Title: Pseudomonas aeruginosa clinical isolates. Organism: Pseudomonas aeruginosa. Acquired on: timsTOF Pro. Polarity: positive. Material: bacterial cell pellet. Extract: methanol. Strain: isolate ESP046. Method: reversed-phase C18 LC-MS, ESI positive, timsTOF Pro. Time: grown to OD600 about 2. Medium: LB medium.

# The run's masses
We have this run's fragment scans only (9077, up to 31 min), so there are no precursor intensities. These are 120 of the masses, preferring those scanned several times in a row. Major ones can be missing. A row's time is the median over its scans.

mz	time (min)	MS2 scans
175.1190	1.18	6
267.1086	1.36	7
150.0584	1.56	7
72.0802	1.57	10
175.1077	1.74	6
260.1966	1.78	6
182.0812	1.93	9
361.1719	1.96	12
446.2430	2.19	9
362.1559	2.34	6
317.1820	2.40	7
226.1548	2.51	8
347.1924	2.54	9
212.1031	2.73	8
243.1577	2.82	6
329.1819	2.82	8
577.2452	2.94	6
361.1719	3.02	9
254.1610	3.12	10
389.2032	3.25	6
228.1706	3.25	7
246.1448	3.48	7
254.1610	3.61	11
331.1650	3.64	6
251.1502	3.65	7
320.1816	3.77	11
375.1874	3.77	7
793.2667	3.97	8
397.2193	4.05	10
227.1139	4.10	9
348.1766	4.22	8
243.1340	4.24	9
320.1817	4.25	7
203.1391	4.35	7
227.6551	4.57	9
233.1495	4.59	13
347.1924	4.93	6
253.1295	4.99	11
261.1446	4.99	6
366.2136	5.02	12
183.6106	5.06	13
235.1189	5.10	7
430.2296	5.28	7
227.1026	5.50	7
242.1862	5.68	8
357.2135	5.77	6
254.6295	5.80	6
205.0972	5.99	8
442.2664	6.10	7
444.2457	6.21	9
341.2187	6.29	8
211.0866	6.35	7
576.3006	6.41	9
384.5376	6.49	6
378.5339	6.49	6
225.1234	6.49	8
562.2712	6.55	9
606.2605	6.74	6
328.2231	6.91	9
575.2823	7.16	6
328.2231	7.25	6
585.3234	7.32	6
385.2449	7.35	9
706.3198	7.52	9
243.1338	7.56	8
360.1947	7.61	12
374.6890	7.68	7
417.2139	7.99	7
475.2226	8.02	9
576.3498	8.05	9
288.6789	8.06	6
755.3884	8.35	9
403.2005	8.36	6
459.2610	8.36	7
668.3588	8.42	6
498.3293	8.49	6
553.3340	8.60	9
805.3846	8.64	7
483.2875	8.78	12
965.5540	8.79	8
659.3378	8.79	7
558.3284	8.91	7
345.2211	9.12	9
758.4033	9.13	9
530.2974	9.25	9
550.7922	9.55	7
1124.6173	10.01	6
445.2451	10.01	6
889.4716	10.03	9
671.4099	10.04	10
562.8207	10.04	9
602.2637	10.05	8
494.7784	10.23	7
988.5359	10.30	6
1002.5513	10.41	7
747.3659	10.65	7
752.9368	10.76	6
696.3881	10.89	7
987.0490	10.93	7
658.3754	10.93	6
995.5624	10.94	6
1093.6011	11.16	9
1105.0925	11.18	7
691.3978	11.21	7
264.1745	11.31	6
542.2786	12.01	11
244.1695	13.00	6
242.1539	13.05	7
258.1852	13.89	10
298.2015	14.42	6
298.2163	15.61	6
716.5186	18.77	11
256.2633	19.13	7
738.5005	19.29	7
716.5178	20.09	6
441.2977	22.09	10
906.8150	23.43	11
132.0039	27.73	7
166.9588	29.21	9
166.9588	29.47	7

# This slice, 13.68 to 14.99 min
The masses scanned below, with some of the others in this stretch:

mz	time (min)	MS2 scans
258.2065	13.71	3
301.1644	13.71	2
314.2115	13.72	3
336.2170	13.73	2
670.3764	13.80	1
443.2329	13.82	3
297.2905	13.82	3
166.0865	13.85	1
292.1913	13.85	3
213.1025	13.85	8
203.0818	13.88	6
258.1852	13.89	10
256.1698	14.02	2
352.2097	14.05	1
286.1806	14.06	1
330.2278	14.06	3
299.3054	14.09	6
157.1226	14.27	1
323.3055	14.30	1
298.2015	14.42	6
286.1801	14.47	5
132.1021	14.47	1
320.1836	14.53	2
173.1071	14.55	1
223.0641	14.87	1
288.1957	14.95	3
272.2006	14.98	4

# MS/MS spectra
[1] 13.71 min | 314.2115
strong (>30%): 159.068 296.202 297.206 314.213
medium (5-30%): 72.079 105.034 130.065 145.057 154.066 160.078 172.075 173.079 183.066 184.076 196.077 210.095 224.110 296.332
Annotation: Likely formula C20H27NO2 ([M+H]+, ion C20H28NO2+). This scan alone may not settle the call.
Peak formulas, by exact mass:
  m/z 105.034 C7H5O+
  m/z 130.065 C9H8N+
  m/z 154.066 C11H8N+
  m/z 159.068 C10H9NO+•
  m/z 172.075 C11H10NO+
  m/z 184.076 C12H10NO+
  m/z 296.202 C20H26NO+ loss of H2O
  m/z 314.213 precursor
Possible structures for C20H27NO2 [M+H]+ (probability):
  0.20 Oxilorphan, Oc1ccc2c(c1)C13CCCCC1(O)C(C2)N(CC1CC1)CC3
  0.10 3-(3-hydroxyundec-4-enyl)-1H-quinolin-4-one, CCCCCCC=CC(O)CCc1c[nH]c2ccccc2c1=O
  0.06 Kobusine, C=C1C2CC3C4N5CC6(C)CCCC47C6C5CC3(C1O)C7C2O
  0.64 not listed

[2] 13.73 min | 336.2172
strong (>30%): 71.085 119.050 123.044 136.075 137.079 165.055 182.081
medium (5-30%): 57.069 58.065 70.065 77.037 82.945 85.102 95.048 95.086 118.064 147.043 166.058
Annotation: [M+H]+ of C19H29NO4, probably C10:0 N-Acyl Tyrosine, CCCCCCCCCC(=O)NC(Cc1ccc(O)cc1)C(=O)O. Likely class: Carboxylic acids and derivatives.
Peak formulas, by exact mass:
  m/z 57.069 C4H9+ (*CCCC)
  m/z 58.065 C3H8N+
  m/z 70.065 C4H8N+
  m/z 71.085 C5H11+ (*CCCCC)
  m/z 85.102 C6H13+ (*CCCCCC)
  m/z 95.086 C7H11+
  m/z 118.064 C8H8N+
  m/z 119.050 C8H7O+
  m/z 123.044 C7H7O2+
  m/z 136.075 C8H10NO+ tyrosine immonium
  m/z 147.043 C9H7O2+
  m/z 165.055 C9H9O3+ (*C(Cc1ccc(O)cc1)C(=O)O)
  m/z 182.081 C9H12NO3+ (*NC(Cc1ccc(O)cc1)C(=O)O)
Possible structures for C19H29NO4 [M+H]+ (probability):
  0.80 C10:0 N-Acyl Tyrosine, CCCCCCCCCC(=O)NC(Cc1ccc(O)cc1)C(=O)O
  0.20 not listed

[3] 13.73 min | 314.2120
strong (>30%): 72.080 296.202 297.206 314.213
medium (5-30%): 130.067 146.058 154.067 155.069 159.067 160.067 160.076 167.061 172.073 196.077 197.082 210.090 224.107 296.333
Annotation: Likely formula C20H27NO2 ([M+H]+, ion C20H28NO2+). This scan alone may not settle the call.
Peak formulas, by exact mass:
  m/z 72.080 C4H10N+
  m/z 159.067 C10H9NO+•
  m/z 160.076 C10H10NO+
  m/z 296.202 C20H26NO+ loss of H2O
  m/z 314.213 precursor
Possible structures for C20H27NO2 [M+H]+ (probability):
  0.20 Oxilorphan, Oc1ccc2c(c1)C13CCCCC1(O)C(C2)N(CC1CC1)CC3
  0.10 3-(3-hydroxyundec-4-enyl)-1H-quinolin-4-one, CCCCCCC=CC(O)CCc1c[nH]c2ccccc2c1=O
  0.06 Kobusine, C=C1C2CC3C4N5CC6(C)CCCC47C6C5CC3(C1O)C7C2O
  0.64 not listed

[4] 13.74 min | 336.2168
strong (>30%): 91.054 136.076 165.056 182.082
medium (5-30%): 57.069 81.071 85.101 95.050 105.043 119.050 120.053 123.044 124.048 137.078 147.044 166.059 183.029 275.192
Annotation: [M+H]+ of C19H29NO4, probably C10:0 N-Acyl Tyrosine, CCCCCCCCCC(=O)NC(Cc1ccc(O)cc1)C(=O)O. Likely class: Carboxylic acids and derivatives.
Peak formulas, by exact mass:
  m/z 57.069 C4H9+ (*CCCC)
  m/z 81.071 C6H9+
  m/z 85.101 C6H13+ (*CCCCCC)
  m/z 91.054 C7H7+ benzyl/tropylium
  m/z 95.050 C6H7O+ (*c1ccc(O)cc1)
  m/z 123.044 C7H7O2+
  m/z 136.076 C8H10NO+ tyrosine immonium
  m/z 147.044 C9H7O2+
  m/z 182.082 C9H12NO3+ (*NC(Cc1ccc(O)cc1)C(=O)O)
Possible structures for C19H29NO4 [M+H]+ (probability):
  0.74 C10:0 N-Acyl Tyrosine, CCCCCCCCCC(=O)NC(Cc1ccc(O)cc1)C(=O)O
  0.26 not listed

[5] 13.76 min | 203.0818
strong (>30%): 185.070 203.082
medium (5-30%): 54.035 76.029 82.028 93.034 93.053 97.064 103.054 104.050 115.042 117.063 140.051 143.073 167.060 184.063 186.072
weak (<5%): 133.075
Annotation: Tentatively Vasicinone, O=c1c2ccccc2nc2n1CCC2O (C11H10N2O2, [M+H]+).
Peak formulas, by exact mass:
  m/z 82.028 C4H4NO+
  m/z 93.034 C6H5O+
  m/z 103.054 C8H7+
  m/z 104.050 C7H6N+ loss of C4H5NO2
  m/z 167.060 C11H7N2+ loss of 2 H2O
  m/z 185.070 C11H9N2O+ loss of H2O
  m/z 203.082 precursor
Possible structures for C11H10N2O2 [M+H]+ (probability):
  0.58 Vasicinone, O=c1c2ccccc2nc2n1CCC2O
  0.42 not listed

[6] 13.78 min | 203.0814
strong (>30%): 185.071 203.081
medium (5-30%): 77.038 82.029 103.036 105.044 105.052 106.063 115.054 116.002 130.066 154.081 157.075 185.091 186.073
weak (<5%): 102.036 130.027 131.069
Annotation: Tentatively Vasicinone, O=c1c2ccccc2nc2n1CCC2O (C11H10N2O2, [M+H]+). This scan alone may not settle the call.
Peak formulas, by exact mass:
  m/z 77.038 C6H5+
  m/z 82.029 C4H4NO+
  m/z 105.044 C6H5N2+ loss of C5H6O2
  m/z 115.054 C9H7+ loss of C2H4N2O2
  m/z 185.071 C11H9N2O+ loss of H2O
  m/z 203.081 precursor
Possible structures for C11H10N2O2 [M+H]+ (probability):
  0.54 Vasicinone, O=c1c2ccccc2nc2n1CCC2O
  0.46 not listed

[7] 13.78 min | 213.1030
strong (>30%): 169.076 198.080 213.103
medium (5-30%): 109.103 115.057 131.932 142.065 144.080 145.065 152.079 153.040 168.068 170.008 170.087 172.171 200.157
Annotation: Likely formula C13H12N2O ([M+H]+, ion C13H13N2O+).
Peak formulas, by exact mass:
  m/z 142.065 C10H8N+ loss of C3H5NO
  m/z 145.065 C10H9O+ loss of C3H4N2
  m/z 168.068 C11H8N2+•
  m/z 169.076 C11H9N2+ loss of C2H4O
  m/z 198.080 C12H10N2O+•
  m/z 213.103 precursor
Possible structures for C13H12N2O [M+H]+ (probability):
  0.29 Harmine, COc1ccc2c(c1)[nH]c1c(C)nccc12
  0.12 6-Methoxyharman, COc1ccc2[nH]c3c(C)nccc3c2c1
  0.59 not listed

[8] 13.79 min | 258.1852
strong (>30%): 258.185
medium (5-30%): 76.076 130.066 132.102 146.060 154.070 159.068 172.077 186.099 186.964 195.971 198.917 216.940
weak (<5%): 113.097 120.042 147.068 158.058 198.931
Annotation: Likely formula C17H23NO ([M+H]+, ion C17H24NO+).

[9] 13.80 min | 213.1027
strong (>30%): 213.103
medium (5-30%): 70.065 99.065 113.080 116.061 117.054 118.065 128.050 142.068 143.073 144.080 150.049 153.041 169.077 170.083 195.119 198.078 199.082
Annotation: Likely formula C13H12N2O ([M+H]+, ion C13H13N2O+).

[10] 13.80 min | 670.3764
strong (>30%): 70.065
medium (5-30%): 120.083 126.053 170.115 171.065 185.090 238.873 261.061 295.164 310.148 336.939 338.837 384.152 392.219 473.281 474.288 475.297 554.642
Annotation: By mass alone: 171.065 C8H11O4+, 70.065 C4H8N+. Often a marker: 70.065 (proline immonium); isomers are possible. No confident formula. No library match.

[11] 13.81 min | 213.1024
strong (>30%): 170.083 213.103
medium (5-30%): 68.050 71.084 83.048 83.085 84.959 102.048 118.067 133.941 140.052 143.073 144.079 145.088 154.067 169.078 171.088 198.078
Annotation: The ion is C13H13N2O+.

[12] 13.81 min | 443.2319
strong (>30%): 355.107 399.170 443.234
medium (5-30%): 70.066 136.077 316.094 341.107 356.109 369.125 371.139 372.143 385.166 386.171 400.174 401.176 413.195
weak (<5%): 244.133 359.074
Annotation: The ion is C28H31N2O3+.

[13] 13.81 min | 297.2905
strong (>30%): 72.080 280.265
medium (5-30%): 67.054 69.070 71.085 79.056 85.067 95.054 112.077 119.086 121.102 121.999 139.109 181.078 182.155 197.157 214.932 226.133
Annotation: Likely formula C18H36N2O ([M+H]+, ion C18H37N2O+).
Peak formulas, by exact mass:
  m/z 67.054 C5H7+
  m/z 69.070 C5H9+
  m/z 71.085 C5H11+
  m/z 72.080 C4H10N+
  m/z 119.086 C9H11+
  m/z 121.102 C9H13+
  m/z 182.155 C11H20NO+

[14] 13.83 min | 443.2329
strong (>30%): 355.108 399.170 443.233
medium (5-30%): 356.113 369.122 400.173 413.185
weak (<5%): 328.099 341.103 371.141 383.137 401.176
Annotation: The ion is C28H31N2O3+.
Peak formulas, by exact mass:
  m/z 399.170 C25H23N2O3+ loss of C3H8
  m/z 413.185 C26H25N2O3+ loss of C2H6
  m/z 443.233 precursor

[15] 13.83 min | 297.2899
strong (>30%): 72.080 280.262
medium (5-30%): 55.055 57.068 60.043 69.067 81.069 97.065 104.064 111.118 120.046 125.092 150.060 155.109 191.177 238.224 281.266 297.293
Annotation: Likely formula C18H36N2O ([M+H]+, ion C18H37N2O+).

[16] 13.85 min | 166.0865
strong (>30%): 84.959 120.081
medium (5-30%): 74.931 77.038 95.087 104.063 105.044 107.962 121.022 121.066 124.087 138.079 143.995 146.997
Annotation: The ion is C9H12NO2+. May be an in-source fragment.
Peak formulas, by exact mass:
  m/z 77.038 C6H5+ loss of C3H7NO2
  m/z 120.081 C8H10N+ loss of CH2O2

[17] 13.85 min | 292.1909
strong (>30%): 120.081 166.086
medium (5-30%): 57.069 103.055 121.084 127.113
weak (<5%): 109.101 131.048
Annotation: Putatively Phe-C8:0 (C17H25NO3, [M+H]+): CCCCCCCC(=O)NC(Cc1ccccc1)C(=O)O.
Peak formulas, by exact mass:
  m/z 57.069 C4H9+ (*CCCC)
  m/z 103.055 C8H7+
  m/z 109.101 C8H13+
  m/z 120.081 C8H10N+ phenylalanine immonium
  m/z 127.113 C8H15O+ (*C(=O)CCCCCCC)
  m/z 166.086 C9H12NO2+ (*NC(Cc1ccccc1)C(=O)O)

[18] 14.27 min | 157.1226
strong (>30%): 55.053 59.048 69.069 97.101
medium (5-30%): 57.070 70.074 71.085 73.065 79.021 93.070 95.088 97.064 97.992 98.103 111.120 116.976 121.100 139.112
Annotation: The ion is C9H17O2+. This scan alone may not settle the call.
Peak formulas, by exact mass:
  m/z 55.053 C4H7+
  m/z 57.070 C4H9+
  m/z 59.048 C3H7O+ loss of C6H10O
  m/z 69.069 C5H9+ loss of C4H8O2
  m/z 71.085 C5H11+ loss of C4H6O2
  m/z 73.065 C4H9O+ loss of C5H8O
  m/z 93.070 C7H9+
  m/z 97.101 C7H13+ loss of C2H4O2
  m/z 139.112 C9H15O+ loss of H2O

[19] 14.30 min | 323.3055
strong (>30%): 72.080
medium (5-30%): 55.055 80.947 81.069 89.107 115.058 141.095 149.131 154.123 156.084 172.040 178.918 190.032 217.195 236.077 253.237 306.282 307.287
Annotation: The ion is C20H39N2O+.

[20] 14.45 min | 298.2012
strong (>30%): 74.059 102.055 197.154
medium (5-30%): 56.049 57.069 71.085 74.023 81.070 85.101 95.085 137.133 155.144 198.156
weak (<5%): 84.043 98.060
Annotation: Level 2: 3-oxo-C12 homoserine lactone | C16H27NO4 | [M+H]+ | CCCCCCCCCC(=O)CC(=O)NC1CCOC1=O. (Organic acids and derivatives > Carboxylic acids and derivatives).
Peak formulas, by exact mass:
  m/z 56.049 C3H6N+
  m/z 57.069 C4H9+ (*CCCC)
  m/z 71.085 C5H11+ (*CCCCC)
  m/z 74.023 C2H4NO2+
  m/z 74.059 C3H8NO+
  m/z 81.070 C6H9+
  m/z 84.043 C4H6NO+
  m/z 85.101 C6H13+ (*CCCCCC)
  m/z 95.085 C7H11+
  m/z 98.060 C5H8NO+
  m/z 102.055 C4H8NO2+ (*NC1CCOC1=O)
  m/z 137.133 C10H17+
  m/z 155.144 C10H19O+ (*C(=O)CCCCCCCCC)
  m/z 197.154 C12H21O2+ (*C(=O)CC(=O)CCCCCCCCC)

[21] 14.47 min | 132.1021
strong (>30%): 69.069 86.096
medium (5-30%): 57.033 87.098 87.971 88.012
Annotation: [M+H]+ of C6H13NO2; probably Isoleucine, CCC(C)C(N)C(=O)O or a near isomer. Likely class: Carboxylic acids and derivatives. This scan alone may not settle the call.
Peak formulas, by exact mass:
  m/z 57.033 C3H5O+ loss of C3H9NO
  m/z 86.096 C5H12N+ loss of CH2O2

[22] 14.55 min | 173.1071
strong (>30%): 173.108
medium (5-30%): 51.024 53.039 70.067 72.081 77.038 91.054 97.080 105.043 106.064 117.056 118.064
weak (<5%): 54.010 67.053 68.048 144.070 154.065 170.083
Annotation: Ion formula probably C11H13N2+.

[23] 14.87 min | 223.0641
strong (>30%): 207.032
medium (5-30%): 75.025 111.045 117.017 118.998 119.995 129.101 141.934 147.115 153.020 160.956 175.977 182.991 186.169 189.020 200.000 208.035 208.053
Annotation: Ion formula probably C9H19S3+. This scan alone may not settle the call.

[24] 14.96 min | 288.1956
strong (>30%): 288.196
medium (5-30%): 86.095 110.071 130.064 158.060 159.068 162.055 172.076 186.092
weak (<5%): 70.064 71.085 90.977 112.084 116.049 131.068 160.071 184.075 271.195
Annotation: The ion is C18H26NO2+. This scan alone may not settle the call.
Peak formulas, by exact mass:
  m/z 71.085 C5H11+
  m/z 130.064 C9H8N+
  m/z 158.060 C10H8NO+
  m/z 159.068 C10H9NO+•
  m/z 162.055 C9H8NO2+
  m/z 172.076 C11H10NO+
  m/z 186.092 C12H12NO+
  m/z 288.196 precursor

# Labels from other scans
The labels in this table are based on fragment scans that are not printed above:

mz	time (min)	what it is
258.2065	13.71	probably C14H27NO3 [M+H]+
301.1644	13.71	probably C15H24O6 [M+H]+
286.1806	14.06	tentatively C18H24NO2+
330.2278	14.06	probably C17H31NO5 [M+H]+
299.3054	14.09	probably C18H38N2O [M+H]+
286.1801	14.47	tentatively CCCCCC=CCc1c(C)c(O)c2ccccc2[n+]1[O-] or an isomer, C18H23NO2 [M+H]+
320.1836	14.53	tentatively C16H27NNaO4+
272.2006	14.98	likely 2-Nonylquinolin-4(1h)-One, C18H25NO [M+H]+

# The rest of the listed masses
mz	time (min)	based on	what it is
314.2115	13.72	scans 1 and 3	probably C20H27NO2 [M+H]+
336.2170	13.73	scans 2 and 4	likely C10:0 N-Acyl Tyrosine, C19H29NO4 [M+H]+
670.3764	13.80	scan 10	not assigned
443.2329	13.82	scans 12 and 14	probably C28H31N2O3+
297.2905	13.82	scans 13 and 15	probably C18H36N2O [M+H]+
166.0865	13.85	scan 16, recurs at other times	C9H12NO2+ (perhaps background, or a peak's tail)
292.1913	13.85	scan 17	putatively Phe-C8:0, C17H25NO3 [M+H]+
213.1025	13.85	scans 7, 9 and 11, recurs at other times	probably C13H12N2O [M+H]+ (perhaps background, or a peak's tail)
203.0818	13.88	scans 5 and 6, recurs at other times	tentatively Vasicinone, C11H10N2O2 [M+H]+ (perhaps background, or a peak's tail)
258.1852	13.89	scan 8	probably C17H23NO [M+H]+
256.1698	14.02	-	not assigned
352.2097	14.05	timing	probably [M+Na]+ of the molecule that gives 330.2278 (C17H31NO5)
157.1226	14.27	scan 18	probably C9H17O2+
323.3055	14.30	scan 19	probably C20H39N2O+
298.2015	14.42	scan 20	putatively 3-oxo-C12 homoserine lactone, C16H27NO4 [M+H]+
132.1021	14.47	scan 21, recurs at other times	likely Isoleucine or an isomer, C6H13NO2 [M+H]+ (perhaps background, or a peak's tail)
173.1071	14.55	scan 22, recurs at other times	tentatively C11H13N2+ (perhaps background, or a peak's tail)
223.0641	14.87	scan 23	tentatively C9H19S3+
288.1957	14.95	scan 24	probably C18H26NO2+

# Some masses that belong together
- At 14.06 min, 2 masses probably come from one molecule, C17H31NO5: 330.2278 [M+H]+ and 352.2097 [M+Na]+.